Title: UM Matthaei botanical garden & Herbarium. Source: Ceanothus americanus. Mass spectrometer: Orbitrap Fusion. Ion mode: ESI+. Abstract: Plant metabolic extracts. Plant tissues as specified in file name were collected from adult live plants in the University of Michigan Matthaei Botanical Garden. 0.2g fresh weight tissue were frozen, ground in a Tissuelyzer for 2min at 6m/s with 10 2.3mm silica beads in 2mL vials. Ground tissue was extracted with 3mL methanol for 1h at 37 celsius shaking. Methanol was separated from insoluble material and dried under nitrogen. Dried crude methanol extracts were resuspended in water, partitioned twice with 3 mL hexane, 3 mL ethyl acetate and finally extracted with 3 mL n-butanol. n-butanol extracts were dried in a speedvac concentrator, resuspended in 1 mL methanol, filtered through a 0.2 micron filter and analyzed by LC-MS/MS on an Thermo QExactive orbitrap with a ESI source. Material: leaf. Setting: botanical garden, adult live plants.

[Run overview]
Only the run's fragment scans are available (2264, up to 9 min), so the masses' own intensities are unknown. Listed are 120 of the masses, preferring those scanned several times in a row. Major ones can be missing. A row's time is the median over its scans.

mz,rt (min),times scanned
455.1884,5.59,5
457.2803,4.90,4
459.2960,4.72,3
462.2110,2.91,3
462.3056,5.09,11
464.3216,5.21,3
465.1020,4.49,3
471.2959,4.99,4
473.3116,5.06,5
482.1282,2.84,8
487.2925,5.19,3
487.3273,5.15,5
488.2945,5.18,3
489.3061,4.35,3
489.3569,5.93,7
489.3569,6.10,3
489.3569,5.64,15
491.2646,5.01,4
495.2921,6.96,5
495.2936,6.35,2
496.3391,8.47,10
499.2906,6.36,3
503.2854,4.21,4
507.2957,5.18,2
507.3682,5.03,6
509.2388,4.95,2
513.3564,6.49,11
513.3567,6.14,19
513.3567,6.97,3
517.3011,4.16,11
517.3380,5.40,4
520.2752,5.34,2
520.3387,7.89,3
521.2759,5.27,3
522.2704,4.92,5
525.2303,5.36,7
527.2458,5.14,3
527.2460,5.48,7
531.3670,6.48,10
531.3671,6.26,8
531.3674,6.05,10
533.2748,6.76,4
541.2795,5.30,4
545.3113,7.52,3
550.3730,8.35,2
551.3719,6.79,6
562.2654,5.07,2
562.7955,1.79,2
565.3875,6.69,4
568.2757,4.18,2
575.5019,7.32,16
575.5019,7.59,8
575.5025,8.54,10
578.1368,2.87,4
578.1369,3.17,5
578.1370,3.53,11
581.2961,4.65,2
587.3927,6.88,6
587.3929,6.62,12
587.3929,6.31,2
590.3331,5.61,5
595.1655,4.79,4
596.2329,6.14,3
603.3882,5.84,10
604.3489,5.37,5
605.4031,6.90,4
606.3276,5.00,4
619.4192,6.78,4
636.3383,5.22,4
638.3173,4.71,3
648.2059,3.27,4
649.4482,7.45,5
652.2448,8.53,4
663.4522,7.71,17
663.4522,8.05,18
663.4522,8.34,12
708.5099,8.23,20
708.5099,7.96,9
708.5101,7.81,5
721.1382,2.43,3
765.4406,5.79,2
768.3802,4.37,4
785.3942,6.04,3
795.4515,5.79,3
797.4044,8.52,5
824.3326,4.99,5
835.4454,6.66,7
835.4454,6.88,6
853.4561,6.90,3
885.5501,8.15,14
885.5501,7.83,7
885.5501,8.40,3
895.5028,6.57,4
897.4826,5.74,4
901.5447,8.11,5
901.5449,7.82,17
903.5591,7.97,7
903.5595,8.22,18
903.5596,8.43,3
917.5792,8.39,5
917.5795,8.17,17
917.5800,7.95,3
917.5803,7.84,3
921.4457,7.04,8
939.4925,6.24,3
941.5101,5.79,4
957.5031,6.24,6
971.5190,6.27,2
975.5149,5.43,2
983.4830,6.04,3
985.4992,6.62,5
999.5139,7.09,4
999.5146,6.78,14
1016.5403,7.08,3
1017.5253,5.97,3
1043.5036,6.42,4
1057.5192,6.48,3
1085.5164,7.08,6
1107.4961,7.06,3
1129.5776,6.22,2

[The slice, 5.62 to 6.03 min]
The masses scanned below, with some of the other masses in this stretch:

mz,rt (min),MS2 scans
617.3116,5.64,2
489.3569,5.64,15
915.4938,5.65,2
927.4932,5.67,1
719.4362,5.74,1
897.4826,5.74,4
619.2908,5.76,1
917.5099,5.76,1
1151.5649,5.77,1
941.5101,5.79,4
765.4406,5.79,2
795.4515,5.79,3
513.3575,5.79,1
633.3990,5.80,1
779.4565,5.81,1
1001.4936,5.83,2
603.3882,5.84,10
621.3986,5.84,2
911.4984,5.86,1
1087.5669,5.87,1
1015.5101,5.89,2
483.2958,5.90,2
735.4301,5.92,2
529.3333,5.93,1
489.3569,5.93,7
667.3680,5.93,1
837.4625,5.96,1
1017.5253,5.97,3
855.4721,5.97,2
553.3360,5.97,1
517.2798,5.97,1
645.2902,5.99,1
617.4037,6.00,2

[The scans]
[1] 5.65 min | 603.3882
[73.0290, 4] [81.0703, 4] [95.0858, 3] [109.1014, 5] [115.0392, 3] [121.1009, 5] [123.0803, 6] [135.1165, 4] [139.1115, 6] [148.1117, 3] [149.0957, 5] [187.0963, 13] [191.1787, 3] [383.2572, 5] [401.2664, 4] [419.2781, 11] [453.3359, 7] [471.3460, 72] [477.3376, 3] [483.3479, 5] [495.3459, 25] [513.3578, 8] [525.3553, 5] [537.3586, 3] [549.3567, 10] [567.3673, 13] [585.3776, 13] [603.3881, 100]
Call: Tentative composition C35H55O8+. Estimated probability 0.82.
Assigned peaks: m/z 73.0290 C3H5O2+; m/z 81.0703 C6H9+; m/z 109.1014 C8H13+; m/z 115.0392 C5H7O3+; m/z 121.1009 C9H13+; m/z 123.0803 C8H11O+; m/z 135.1165 C10H15+; m/z 139.1115 C9H15O+; m/z 149.0957 C10H13O+; m/z 187.0963 C9H15O4+; m/z 383.2572 C25H35O3+; m/z 419.2781 C25H39O5+; m/z 453.3359 C30H45O3+; m/z 471.3460 C30H47O4+; m/z 483.3479 C31H47O4+; m/z 495.3459 C32H47O4+; m/z 513.3578 C32H49O5+ (C3H6O3 lost); m/z 525.3553 C33H49O5+ (C2H6O3 lost); m/z 537.3586 C34H49O5+; m/z 549.3567 C35H49O5+ (3 H2O lost); m/z 567.3673 C35H51O6+ (2 H2O lost); m/z 585.3776 C35H53O7+ (H2O lost); m/z 603.3881 precursor

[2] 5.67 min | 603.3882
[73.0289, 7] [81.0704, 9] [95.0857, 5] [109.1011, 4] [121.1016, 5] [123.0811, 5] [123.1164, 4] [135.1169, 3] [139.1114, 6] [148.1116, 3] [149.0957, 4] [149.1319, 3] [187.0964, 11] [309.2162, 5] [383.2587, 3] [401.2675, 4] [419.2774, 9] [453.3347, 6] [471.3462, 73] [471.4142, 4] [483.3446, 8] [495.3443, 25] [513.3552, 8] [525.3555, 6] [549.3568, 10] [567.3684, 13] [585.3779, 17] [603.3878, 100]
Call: Tentative composition C35H55O8+. Estimated probability 0.82.
Assigned peaks: m/z 73.0289 C3H5O2+; m/z 81.0704 C6H9+; m/z 95.0857 C7H11+; m/z 109.1011 C8H13+; m/z 121.1016 C9H13+; m/z 123.0811 C8H11O+; m/z 123.1164 C9H15+; m/z 135.1169 C10H15+; m/z 139.1114 C9H15O+; m/z 149.0957 C10H13O+; m/z 149.1319 C11H17+; m/z 187.0964 C9H15O4+; m/z 383.2587 C25H35O3+; m/z 401.2675 C25H37O4+; m/z 419.2774 C25H39O5+; m/z 453.3347 C30H45O3+; m/z 471.3462 C30H47O4+; m/z 513.3552 C32H49O5+ (C3H6O3 lost); m/z 525.3555 C33H49O5+ (C2H6O3 lost); m/z 549.3568 C35H49O5+ (3 H2O lost); m/z 567.3684 C35H51O6+ (2 H2O lost); m/z 585.3779 C35H53O7+ (H2O lost); m/z 603.3878 precursor

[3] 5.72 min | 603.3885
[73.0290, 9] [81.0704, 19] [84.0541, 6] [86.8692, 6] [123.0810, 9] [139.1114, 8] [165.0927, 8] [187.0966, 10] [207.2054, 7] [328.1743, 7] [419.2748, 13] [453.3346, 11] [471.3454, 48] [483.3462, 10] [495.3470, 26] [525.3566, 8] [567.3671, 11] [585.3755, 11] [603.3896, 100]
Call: Tentative composition C35H55O8+. Estimated probability 0.81.
Assigned peaks: m/z 73.0290 C3H5O2+; m/z 81.0704 C6H9+; m/z 123.0810 C8H11O+; m/z 139.1114 C9H15O+; m/z 187.0966 C9H15O4+; m/z 453.3346 C30H45O3+; m/z 471.3454 C30H47O4+; m/z 483.3462 C31H47O4+; m/z 495.3470 C32H47O4+; m/z 525.3566 C33H49O5+ (C2H6O3 lost); m/z 567.3671 C35H51O6+ (2 H2O lost); m/z 603.3896 precursor

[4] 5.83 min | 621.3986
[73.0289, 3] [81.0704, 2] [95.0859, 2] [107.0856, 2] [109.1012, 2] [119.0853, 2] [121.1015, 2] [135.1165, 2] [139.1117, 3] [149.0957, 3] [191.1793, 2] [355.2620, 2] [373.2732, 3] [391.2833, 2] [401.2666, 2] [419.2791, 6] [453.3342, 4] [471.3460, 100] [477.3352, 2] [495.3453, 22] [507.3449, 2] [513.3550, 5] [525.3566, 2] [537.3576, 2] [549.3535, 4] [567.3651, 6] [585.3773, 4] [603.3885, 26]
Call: Tentative composition C35H57O9+. Estimated probability 0.80.
Structure candidates for C35H56O9 [M+H]+, most likely first: Cimigenol 3-O-xylopyranoside, CC1CC2OC3(OC2C(C)(C)O)C1C1(C)CCC24CC25CCC(OC2OCC(O)C(O)C2O)C(C)(C)C5CCC4C1(C)C3O: 0.21; not listed: 0.79
Assigned peaks: m/z 419.2791 C25H39O5+; m/z 471.3460 C30H47O4+; m/z 495.3453 C32H47O4+; m/z 603.3885 C35H55O8+ (H2O lost)

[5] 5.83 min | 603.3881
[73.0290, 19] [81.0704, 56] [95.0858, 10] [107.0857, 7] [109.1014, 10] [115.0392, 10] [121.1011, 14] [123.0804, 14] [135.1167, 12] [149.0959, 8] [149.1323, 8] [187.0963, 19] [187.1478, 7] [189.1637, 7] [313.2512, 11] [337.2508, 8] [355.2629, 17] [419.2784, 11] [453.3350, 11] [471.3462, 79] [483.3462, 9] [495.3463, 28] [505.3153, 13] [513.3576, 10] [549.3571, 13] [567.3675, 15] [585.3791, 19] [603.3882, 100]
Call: Tentative composition C35H55O8+. Estimated probability 0.82.
Assigned peaks: m/z 73.0290 C3H5O2+; m/z 81.0704 C6H9+; m/z 95.0858 C7H11+; m/z 107.0857 C8H11+; m/z 109.1014 C8H13+; m/z 115.0392 C5H7O3+; m/z 121.1011 C9H13+; m/z 123.0804 C8H11O+; m/z 135.1167 C10H15+; m/z 149.0959 C10H13O+; m/z 149.1323 C11H17+; m/z 187.0963 C9H15O4+; m/z 187.1478 C14H19+; m/z 189.1637 C14H21+; m/z 355.2629 C24H35O2+; m/z 419.2784 C25H39O5+; m/z 453.3350 C30H45O3+; m/z 471.3462 C30H47O4+; m/z 483.3462 C31H47O4+; m/z 495.3463 C32H47O4+; m/z 505.3153 C29H45O7+ (C6H10O lost); m/z 513.3576 C32H49O5+ (C3H6O3 lost); m/z 549.3571 C35H49O5+ (3 H2O lost); m/z 567.3675 C35H51O6+ (2 H2O lost); m/z 585.3791 C35H53O7+ (H2O lost); m/z 603.3882 precursor

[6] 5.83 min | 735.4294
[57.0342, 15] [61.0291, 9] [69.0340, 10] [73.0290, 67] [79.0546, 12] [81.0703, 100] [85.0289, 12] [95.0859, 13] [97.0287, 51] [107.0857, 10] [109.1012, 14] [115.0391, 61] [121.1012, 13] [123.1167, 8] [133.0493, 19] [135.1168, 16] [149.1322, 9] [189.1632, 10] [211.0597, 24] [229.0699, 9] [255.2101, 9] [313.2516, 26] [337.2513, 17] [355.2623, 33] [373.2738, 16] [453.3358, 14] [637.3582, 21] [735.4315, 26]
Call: Ion C40H63O12+, likely [M+H]+ of C40H62O12; structure open. Estimated probability 0.84.
Assigned peaks: m/z 57.0342 C3H5O+; m/z 61.0291 C2H5O2+; m/z 69.0340 C4H5O+; m/z 73.0290 C3H5O2+; m/z 79.0546 C6H7+; m/z 81.0703 C6H9+; m/z 85.0289 C4H5O2+; m/z 95.0859 C7H11+; m/z 97.0287 C5H5O2+; m/z 107.0857 C8H11+; m/z 109.1012 C8H13+; m/z 115.0391 C5H7O3+; m/z 121.1012 C9H13+; m/z 123.1167 C9H15+; m/z 133.0493 C5H9O4+; m/z 135.1168 C10H15+; m/z 149.1322 C11H17+; m/z 189.1632 C14H21+; m/z 211.0597 C10H11O5+; m/z 229.0699 C10H13O6+; m/z 255.2101 C19H27+; m/z 313.2516 C22H33O+; m/z 337.2513 C24H33O+; m/z 355.2623 C24H35O2+; m/z 373.2738 C24H37O3+; m/z 453.3358 C30H45O3+; m/z 637.3582 C34H53O11+ (C6H10O lost); m/z 735.4315 precursor

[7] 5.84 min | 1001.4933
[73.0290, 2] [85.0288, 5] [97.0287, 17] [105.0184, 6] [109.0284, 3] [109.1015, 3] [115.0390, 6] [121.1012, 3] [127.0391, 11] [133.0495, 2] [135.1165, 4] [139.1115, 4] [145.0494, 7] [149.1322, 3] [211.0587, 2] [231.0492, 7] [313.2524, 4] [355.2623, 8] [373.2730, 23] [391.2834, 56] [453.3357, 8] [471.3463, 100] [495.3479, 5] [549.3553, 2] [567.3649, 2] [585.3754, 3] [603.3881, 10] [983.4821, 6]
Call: Ion C49H77O21+, likely [M+H]+ of C49H76O21; structure open. Estimated probability 0.98. Likely class: Prenol lipids.
Assigned peaks: m/z 85.0288 C4H5O2+; m/z 97.0287 C5H5O2+; m/z 105.0184 C3H5O4+; m/z 115.0390 C5H7O3+; m/z 127.0391 C6H7O3+; m/z 145.0494 C6H9O4+; m/z 231.0492 C9H11O7+; m/z 313.2524 C22H33O+; m/z 355.2623 C24H35O2+; m/z 373.2730 C24H37O3+; m/z 391.2834 C24H39O4+; m/z 453.3357 C30H45O3+; m/z 471.3463 C30H47O4+; m/z 495.3479 C32H47O4+; m/z 603.3881 C35H55O8+; m/z 983.4821 C49H75O20+ (H2O lost)

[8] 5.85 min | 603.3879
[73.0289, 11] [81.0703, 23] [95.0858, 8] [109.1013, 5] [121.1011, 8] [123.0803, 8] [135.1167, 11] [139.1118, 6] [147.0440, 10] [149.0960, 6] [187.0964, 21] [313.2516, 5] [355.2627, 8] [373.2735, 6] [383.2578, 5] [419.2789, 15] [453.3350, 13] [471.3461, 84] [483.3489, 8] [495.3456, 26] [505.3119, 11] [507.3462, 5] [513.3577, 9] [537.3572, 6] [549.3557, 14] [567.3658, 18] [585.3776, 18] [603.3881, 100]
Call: Tentative composition C35H55O8+. Estimated probability 0.82.
Assigned peaks: m/z 73.0289 C3H5O2+; m/z 81.0703 C6H9+; m/z 95.0858 C7H11+; m/z 109.1013 C8H13+; m/z 121.1011 C9H13+; m/z 123.0803 C8H11O+; m/z 135.1167 C10H15+; m/z 139.1118 C9H15O+; m/z 147.0440 C9H7O2+; m/z 149.0960 C10H13O+; m/z 187.0964 C9H15O4+; m/z 313.2516 C22H33O+; m/z 355.2627 C24H35O2+; m/z 373.2735 C24H37O3+; m/z 383.2578 C25H35O3+; m/z 419.2789 C25H39O5+; m/z 453.3350 C30H45O3+; m/z 471.3461 C30H47O4+; m/z 483.3489 C31H47O4+; m/z 495.3456 C32H47O4+; m/z 507.3462 C33H47O4+; m/z 513.3577 C32H49O5+ (C3H6O3 lost); m/z 537.3572 C34H49O5+; m/z 549.3557 C35H49O5+ (3 H2O lost); m/z 567.3658 C35H51O6+ (2 H2O lost); m/z 585.3776 C35H53O7+ (H2O lost); m/z 603.3881 precursor

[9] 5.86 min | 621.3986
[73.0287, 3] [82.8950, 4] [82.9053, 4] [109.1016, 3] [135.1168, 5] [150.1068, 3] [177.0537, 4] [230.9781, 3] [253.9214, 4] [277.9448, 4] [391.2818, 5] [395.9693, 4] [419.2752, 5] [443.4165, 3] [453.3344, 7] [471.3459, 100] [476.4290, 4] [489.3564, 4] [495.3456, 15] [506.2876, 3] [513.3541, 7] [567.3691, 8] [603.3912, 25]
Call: Tentative composition C35H57O9+. Estimated probability 0.80.
Structure candidates for C35H56O9 [M+H]+, most likely first: Cimigenol 3-O-xylopyranoside, CC1CC2OC3(OC2C(C)(C)O)C1C1(C)CCC24CC25CCC(OC2OCC(O)C(O)C2O)C(C)(C)C5CCC4C1(C)C3O: 0.21; not listed: 0.79
Assigned peaks: m/z 135.1168 C10H15+; m/z 453.3344 C30H45O3+; m/z 471.3459 C30H47O4+; m/z 489.3564 C30H49O5+; m/z 495.3456 C32H47O4+; m/z 567.3691 C35H51O6+ (3 H2O lost); m/z 603.3912 C35H55O8+ (H2O lost)

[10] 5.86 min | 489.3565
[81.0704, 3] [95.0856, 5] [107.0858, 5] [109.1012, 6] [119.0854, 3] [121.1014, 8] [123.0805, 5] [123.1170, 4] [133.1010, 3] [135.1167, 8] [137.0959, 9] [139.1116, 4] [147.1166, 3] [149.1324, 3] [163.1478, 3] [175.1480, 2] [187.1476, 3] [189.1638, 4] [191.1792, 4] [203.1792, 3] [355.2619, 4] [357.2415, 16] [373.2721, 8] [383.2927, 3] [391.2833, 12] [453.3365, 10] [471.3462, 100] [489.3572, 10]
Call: Composition C30H49O5+; not identified further. Estimated probability 1.00.
Assigned peaks: m/z 95.0856 C7H11+; m/z 107.0858 C8H11+; m/z 109.1012 C8H13+; m/z 121.1014 C9H13+; m/z 123.0805 C8H11O+; m/z 135.1167 C10H15+; m/z 137.0959 C9H13O+; m/z 189.1638 C14H21+; m/z 357.2415 C23H33O3+; m/z 373.2721 C24H37O3+; m/z 391.2833 C24H39O4+ (C6H10O lost); m/z 453.3365 C30H45O3+ (2 H2O lost); m/z 471.3462 C30H47O4+ (H2O lost); m/z 489.3572 precursor

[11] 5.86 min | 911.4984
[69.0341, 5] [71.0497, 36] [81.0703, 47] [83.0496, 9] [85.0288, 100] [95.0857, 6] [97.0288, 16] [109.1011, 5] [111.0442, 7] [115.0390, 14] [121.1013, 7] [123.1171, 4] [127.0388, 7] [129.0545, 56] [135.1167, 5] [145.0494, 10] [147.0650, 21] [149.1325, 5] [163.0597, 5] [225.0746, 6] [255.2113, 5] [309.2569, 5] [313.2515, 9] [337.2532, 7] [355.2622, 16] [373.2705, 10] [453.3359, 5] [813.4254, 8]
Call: Composition C47H75O17+; not identified further. Estimated probability 0.97. Likely class: Prenol lipids.
Assigned peaks: m/z 69.0341 C4H5O+; m/z 71.0497 C4H7O+; m/z 81.0703 C6H9+; m/z 83.0496 C5H7O+; m/z 85.0288 C4H5O2+; m/z 95.0857 C7H11+; m/z 97.0288 C5H5O2+; m/z 109.1011 C8H13+; m/z 111.0442 C6H7O2+; m/z 115.0390 C5H7O3+; m/z 121.1013 C9H13+; m/z 123.1171 C9H15+; m/z 127.0388 C6H7O3+; m/z 129.0545 C6H9O3+; m/z 135.1167 C10H15+; m/z 145.0494 C6H9O4+; m/z 147.0650 C6H11O4+; m/z 149.1325 C11H17+; m/z 163.0597 C6H11O5+; m/z 255.2113 C19H27+; m/z 309.2569 C23H33+; m/z 313.2515 C22H33O+; m/z 337.2532 C24H33O+; m/z 355.2622 C24H35O2+; m/z 453.3359 C30H45O3+; m/z 813.4254 C41H65O16+ (C6H10O lost)

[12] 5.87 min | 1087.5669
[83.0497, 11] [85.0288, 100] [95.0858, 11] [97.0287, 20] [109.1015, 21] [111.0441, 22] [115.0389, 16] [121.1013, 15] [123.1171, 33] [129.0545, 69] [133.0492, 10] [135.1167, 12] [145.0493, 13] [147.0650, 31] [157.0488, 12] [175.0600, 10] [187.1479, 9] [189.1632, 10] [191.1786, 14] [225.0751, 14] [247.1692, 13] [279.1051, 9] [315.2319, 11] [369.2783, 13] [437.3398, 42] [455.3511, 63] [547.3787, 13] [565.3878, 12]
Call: Ion C54H87O22+, likely [M+H]+ of C54H86O22; structure open. Estimated probability 0.83.
Assigned peaks: m/z 83.0497 C5H7O+; m/z 85.0288 C4H5O2+; m/z 95.0858 C7H11+; m/z 97.0287 C5H5O2+; m/z 109.1015 C8H13+; m/z 111.0441 C6H7O2+; m/z 115.0389 C5H7O3+; m/z 121.1013 C9H13+; m/z 123.1171 C9H15+; m/z 129.0545 C6H9O3+; m/z 133.0492 C5H9O4+; m/z 135.1167 C10H15+; m/z 145.0493 C6H9O4+; m/z 147.0650 C6H11O4+; m/z 157.0488 C7H9O4+; m/z 175.0600 C7H11O5+; m/z 187.1479 C14H19+; m/z 189.1632 C14H21+; m/z 191.1786 C14H23+; m/z 225.0751 C11H13O5+; m/z 247.1692 C16H23O2+; m/z 315.2319 C21H31O2+; m/z 369.2783 C25H37O2+; m/z 437.3398 C30H45O2+; m/z 455.3511 C30H47O3+

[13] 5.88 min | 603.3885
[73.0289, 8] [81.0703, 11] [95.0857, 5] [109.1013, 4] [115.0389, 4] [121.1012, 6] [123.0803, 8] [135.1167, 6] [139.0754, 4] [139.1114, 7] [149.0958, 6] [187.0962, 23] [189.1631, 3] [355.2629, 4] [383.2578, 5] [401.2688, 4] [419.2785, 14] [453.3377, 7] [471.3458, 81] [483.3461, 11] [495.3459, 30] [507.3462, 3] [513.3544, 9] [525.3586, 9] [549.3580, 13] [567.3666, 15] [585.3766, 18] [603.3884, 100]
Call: Tentative composition C35H55O8+. Estimated probability 0.82.
Assigned peaks: m/z 73.0289 C3H5O2+; m/z 81.0703 C6H9+; m/z 95.0857 C7H11+; m/z 109.1013 C8H13+; m/z 115.0389 C5H7O3+; m/z 121.1012 C9H13+; m/z 123.0803 C8H11O+; m/z 135.1167 C10H15+; m/z 139.0754 C8H11O2+; m/z 139.1114 C9H15O+; m/z 149.0958 C10H13O+; m/z 187.0962 C9H15O4+; m/z 189.1631 C14H21+; m/z 355.2629 C24H35O2+; m/z 383.2578 C25H35O3+; m/z 401.2688 C25H37O4+; m/z 419.2785 C25H39O5+; m/z 453.3377 C30H45O3+; m/z 471.3458 C30H47O4+; m/z 483.3461 C31H47O4+; m/z 495.3459 C32H47O4+; m/z 507.3462 C33H47O4+; m/z 525.3586 C33H49O5+ (C2H6O3 lost); m/z 549.3580 C35H49O5+ (3 H2O lost); m/z 567.3666 C35H51O6+ (2 H2O lost); m/z 585.3766 C35H53O7+ (H2O lost); m/z 603.3884 precursor

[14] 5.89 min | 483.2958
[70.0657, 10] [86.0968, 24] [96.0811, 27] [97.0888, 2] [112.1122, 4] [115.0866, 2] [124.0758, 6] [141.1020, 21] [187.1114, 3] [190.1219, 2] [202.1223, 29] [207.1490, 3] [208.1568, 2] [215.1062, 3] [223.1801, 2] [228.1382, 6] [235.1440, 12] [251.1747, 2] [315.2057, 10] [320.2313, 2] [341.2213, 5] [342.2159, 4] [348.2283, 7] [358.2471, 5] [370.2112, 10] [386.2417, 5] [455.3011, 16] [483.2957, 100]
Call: Ion C27H39N4O4+, likely [M+H]+ of C27H38N4O4; structure open. Estimated probability 0.83.
Assigned peaks: m/z 70.0657 C4H8N+; m/z 86.0968 C5H12N+; m/z 96.0811 C6H10N+; m/z 112.1122 C7H14N+; m/z 115.0866 C5H11N2O+; m/z 124.0758 C7H10NO+; m/z 141.1020 C7H13N2O+; m/z 187.1114 C13H15O+; m/z 202.1223 C13H16NO+; m/z 207.1490 C12H19N2O+; m/z 215.1062 C14H15O2+; m/z 223.1801 C13H23N2O+; m/z 228.1382 C15H18NO+; m/z 235.1440 C13H19N2O2+; m/z 251.1747 C14H23N2O2+; m/z 315.2057 C19H27N2O2+; m/z 341.2213 C21H29N2O2+; m/z 348.2283 C19H30N3O3+; m/z 370.2112 C21H28N3O3+; m/z 455.3011 C26H39N4O3+ (CO lost); m/z 483.2957 precursor

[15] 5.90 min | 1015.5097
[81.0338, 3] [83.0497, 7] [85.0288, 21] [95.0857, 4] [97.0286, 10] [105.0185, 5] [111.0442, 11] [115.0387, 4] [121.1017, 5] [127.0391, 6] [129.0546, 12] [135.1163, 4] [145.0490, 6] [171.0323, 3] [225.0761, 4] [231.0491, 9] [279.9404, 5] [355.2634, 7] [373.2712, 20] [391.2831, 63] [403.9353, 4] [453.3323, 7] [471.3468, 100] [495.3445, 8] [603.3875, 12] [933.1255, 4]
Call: Tentative composition C50H79O21+. Estimated probability 0.88.
Assigned peaks: m/z 83.0497 C5H7O+; m/z 85.0288 C4H5O2+; m/z 97.0286 C5H5O2+; m/z 105.0185 C3H5O4+; m/z 111.0442 C6H7O2+; m/z 115.0387 C5H7O3+; m/z 121.1017 C9H13+; m/z 127.0391 C6H7O3+; m/z 129.0546 C6H9O3+; m/z 145.0490 C6H9O4+; m/z 231.0491 C9H11O7+; m/z 355.2634 C24H35O2+; m/z 391.2831 C24H39O4+; m/z 471.3468 C30H47O4+; m/z 603.3875 C35H55O8+

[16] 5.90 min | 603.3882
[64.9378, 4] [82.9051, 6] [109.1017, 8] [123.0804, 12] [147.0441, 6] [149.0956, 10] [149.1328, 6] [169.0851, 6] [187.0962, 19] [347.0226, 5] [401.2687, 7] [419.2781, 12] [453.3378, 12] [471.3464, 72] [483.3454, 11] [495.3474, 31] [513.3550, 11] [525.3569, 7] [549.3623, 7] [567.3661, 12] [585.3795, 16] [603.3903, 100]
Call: Tentative composition C35H55O8+. Estimated probability 0.82.
Assigned peaks: m/z 109.1017 C8H13+; m/z 123.0804 C8H11O+; m/z 147.0441 C9H7O2+; m/z 149.0956 C10H13O+; m/z 149.1328 C11H17+; m/z 169.0851 C9H13O3+; m/z 187.0962 C9H15O4+; m/z 401.2687 C25H37O4+; m/z 419.2781 C25H39O5+; m/z 453.3378 C30H45O3+; m/z 471.3464 C30H47O4+; m/z 483.3454 C31H47O4+; m/z 495.3474 C32H47O4+; m/z 525.3569 C33H49O5+ (C2H6O3 lost); m/z 567.3661 C35H51O6+ (2 H2O lost); m/z 585.3795 C35H53O7+ (H2O lost); m/z 603.3903 precursor

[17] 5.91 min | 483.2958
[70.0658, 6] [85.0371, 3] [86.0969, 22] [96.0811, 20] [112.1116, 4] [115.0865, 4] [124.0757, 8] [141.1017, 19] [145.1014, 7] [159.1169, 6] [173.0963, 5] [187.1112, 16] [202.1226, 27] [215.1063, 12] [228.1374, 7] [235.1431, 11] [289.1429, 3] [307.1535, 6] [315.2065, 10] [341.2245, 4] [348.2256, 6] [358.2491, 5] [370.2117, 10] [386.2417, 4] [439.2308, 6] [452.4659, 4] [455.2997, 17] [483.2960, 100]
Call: Ion C27H39N4O4+, likely [M+H]+ of C27H38N4O4; structure open. Estimated probability 0.80.
Assigned peaks: m/z 70.0658 C4H8N+; m/z 86.0969 C5H12N+; m/z 96.0811 C6H10N+; m/z 112.1116 C7H14N+; m/z 115.0865 C5H11N2O+; m/z 124.0757 C7H10NO+; m/z 141.1017 C7H13N2O+; m/z 145.1014 C11H13+; m/z 159.1169 C12H15+; m/z 173.0963 C12H13O+; m/z 187.1112 C13H15O+; m/z 202.1226 C13H16NO+; m/z 215.1063 C14H15O2+; m/z 289.1429 C17H21O4+; m/z 307.1535 C15H21N3O4+•; m/z 315.2065 C19H27N2O2+; m/z 341.2245 C21H29N2O2+; m/z 358.2491 C21H32N3O2+; m/z 370.2117 C21H28N3O3+; m/z 455.2997 C26H39N4O3+ (CO lost); m/z 483.2960 precursor

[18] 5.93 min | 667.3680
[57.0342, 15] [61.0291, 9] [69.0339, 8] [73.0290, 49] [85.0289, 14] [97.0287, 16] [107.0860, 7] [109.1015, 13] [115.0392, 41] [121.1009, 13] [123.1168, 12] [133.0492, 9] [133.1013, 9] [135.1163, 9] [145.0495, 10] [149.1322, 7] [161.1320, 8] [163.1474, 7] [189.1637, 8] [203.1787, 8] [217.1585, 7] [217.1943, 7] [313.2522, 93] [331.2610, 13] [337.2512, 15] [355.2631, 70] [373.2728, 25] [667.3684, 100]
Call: Tentative composition C35H55O12+. Estimated probability 0.81.
Assigned peaks: m/z 57.0342 C3H5O+; m/z 61.0291 C2H5O2+; m/z 69.0339 C4H5O+; m/z 73.0290 C3H5O2+; m/z 85.0289 C4H5O2+; m/z 97.0287 C5H5O2+; m/z 107.0860 C8H11+; m/z 109.1015 C8H13+; m/z 115.0392 C5H7O3+; m/z 121.1009 C9H13+; m/z 123.1168 C9H15+; m/z 133.0492 C5H9O4+; m/z 133.1013 C10H13+; m/z 135.1163 C10H15+; m/z 145.0495 C6H9O4+; m/z 149.1322 C11H17+; m/z 161.1320 C12H17+; m/z 163.1474 C12H19+; m/z 189.1637 C14H21+; m/z 203.1787 C15H23+; m/z 217.1585 C15H21O+; m/z 217.1943 C16H25+; m/z 313.2522 C22H33O+; m/z 337.2512 C24H33O+; m/z 355.2631 C24H35O2+; m/z 373.2728 C24H37O3+; m/z 667.3684 precursor

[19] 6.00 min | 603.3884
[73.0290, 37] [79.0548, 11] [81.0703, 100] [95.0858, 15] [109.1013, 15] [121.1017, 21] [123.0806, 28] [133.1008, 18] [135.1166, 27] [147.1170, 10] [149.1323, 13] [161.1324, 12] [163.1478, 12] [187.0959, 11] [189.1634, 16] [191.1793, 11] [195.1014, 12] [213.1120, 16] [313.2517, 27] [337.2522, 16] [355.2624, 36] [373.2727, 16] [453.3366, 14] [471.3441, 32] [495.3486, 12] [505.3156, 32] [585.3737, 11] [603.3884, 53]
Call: Tentative composition C35H55O8+. Estimated probability 0.82.
Assigned peaks: m/z 73.0290 C3H5O2+; m/z 79.0548 C6H7+; m/z 81.0703 C6H9+; m/z 95.0858 C7H11+; m/z 109.1013 C8H13+; m/z 121.1017 C9H13+; m/z 123.0806 C8H11O+; m/z 133.1008 C10H13+; m/z 135.1166 C10H15+; m/z 147.1170 C11H15+; m/z 149.1323 C11H17+; m/z 161.1324 C12H17+; m/z 163.1478 C12H19+; m/z 187.0959 C9H15O4+; m/z 189.1634 C14H21+; m/z 191.1793 C14H23+; m/z 195.1014 C11H15O3+; m/z 213.1120 C11H17O4+; m/z 313.2517 C22H33O+; m/z 337.2522 C24H33O+; m/z 355.2624 C24H35O2+; m/z 373.2727 C24H37O3+; m/z 453.3366 C30H45O3+; m/z 495.3486 C32H47O4+; m/z 505.3156 C29H45O7+ (C6H10O lost); m/z 603.3884 precursor

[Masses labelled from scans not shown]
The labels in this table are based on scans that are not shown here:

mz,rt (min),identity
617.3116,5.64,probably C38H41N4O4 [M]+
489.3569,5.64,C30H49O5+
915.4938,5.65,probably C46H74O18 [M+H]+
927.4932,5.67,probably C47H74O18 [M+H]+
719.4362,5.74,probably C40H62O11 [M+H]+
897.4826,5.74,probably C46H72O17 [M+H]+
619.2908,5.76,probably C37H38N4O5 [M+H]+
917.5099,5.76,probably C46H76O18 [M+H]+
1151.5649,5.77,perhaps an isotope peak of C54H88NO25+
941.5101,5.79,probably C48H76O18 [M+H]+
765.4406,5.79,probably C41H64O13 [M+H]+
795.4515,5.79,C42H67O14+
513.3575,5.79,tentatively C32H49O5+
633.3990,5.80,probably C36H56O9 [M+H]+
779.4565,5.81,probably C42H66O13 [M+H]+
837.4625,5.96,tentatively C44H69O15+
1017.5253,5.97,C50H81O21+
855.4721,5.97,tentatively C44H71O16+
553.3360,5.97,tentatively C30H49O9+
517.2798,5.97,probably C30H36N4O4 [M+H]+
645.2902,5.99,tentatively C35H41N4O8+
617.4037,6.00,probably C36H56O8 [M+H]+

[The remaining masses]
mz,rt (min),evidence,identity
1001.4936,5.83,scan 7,probably C49H76O21 [M+H]+
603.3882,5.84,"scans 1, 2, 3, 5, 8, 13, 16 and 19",tentatively C35H55O8+
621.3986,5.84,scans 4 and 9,tentatively C35H57O9+
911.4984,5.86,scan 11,C47H75O17+
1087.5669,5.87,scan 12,probably C54H86O22 [M+H]+
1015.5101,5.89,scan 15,tentatively C50H79O21+
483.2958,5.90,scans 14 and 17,probably C27H38N4O4 [M+H]+
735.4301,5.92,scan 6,probably C40H62O12 [M+H]+
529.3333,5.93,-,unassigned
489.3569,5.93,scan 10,C30H49O5+
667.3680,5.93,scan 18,tentatively C35H55O12+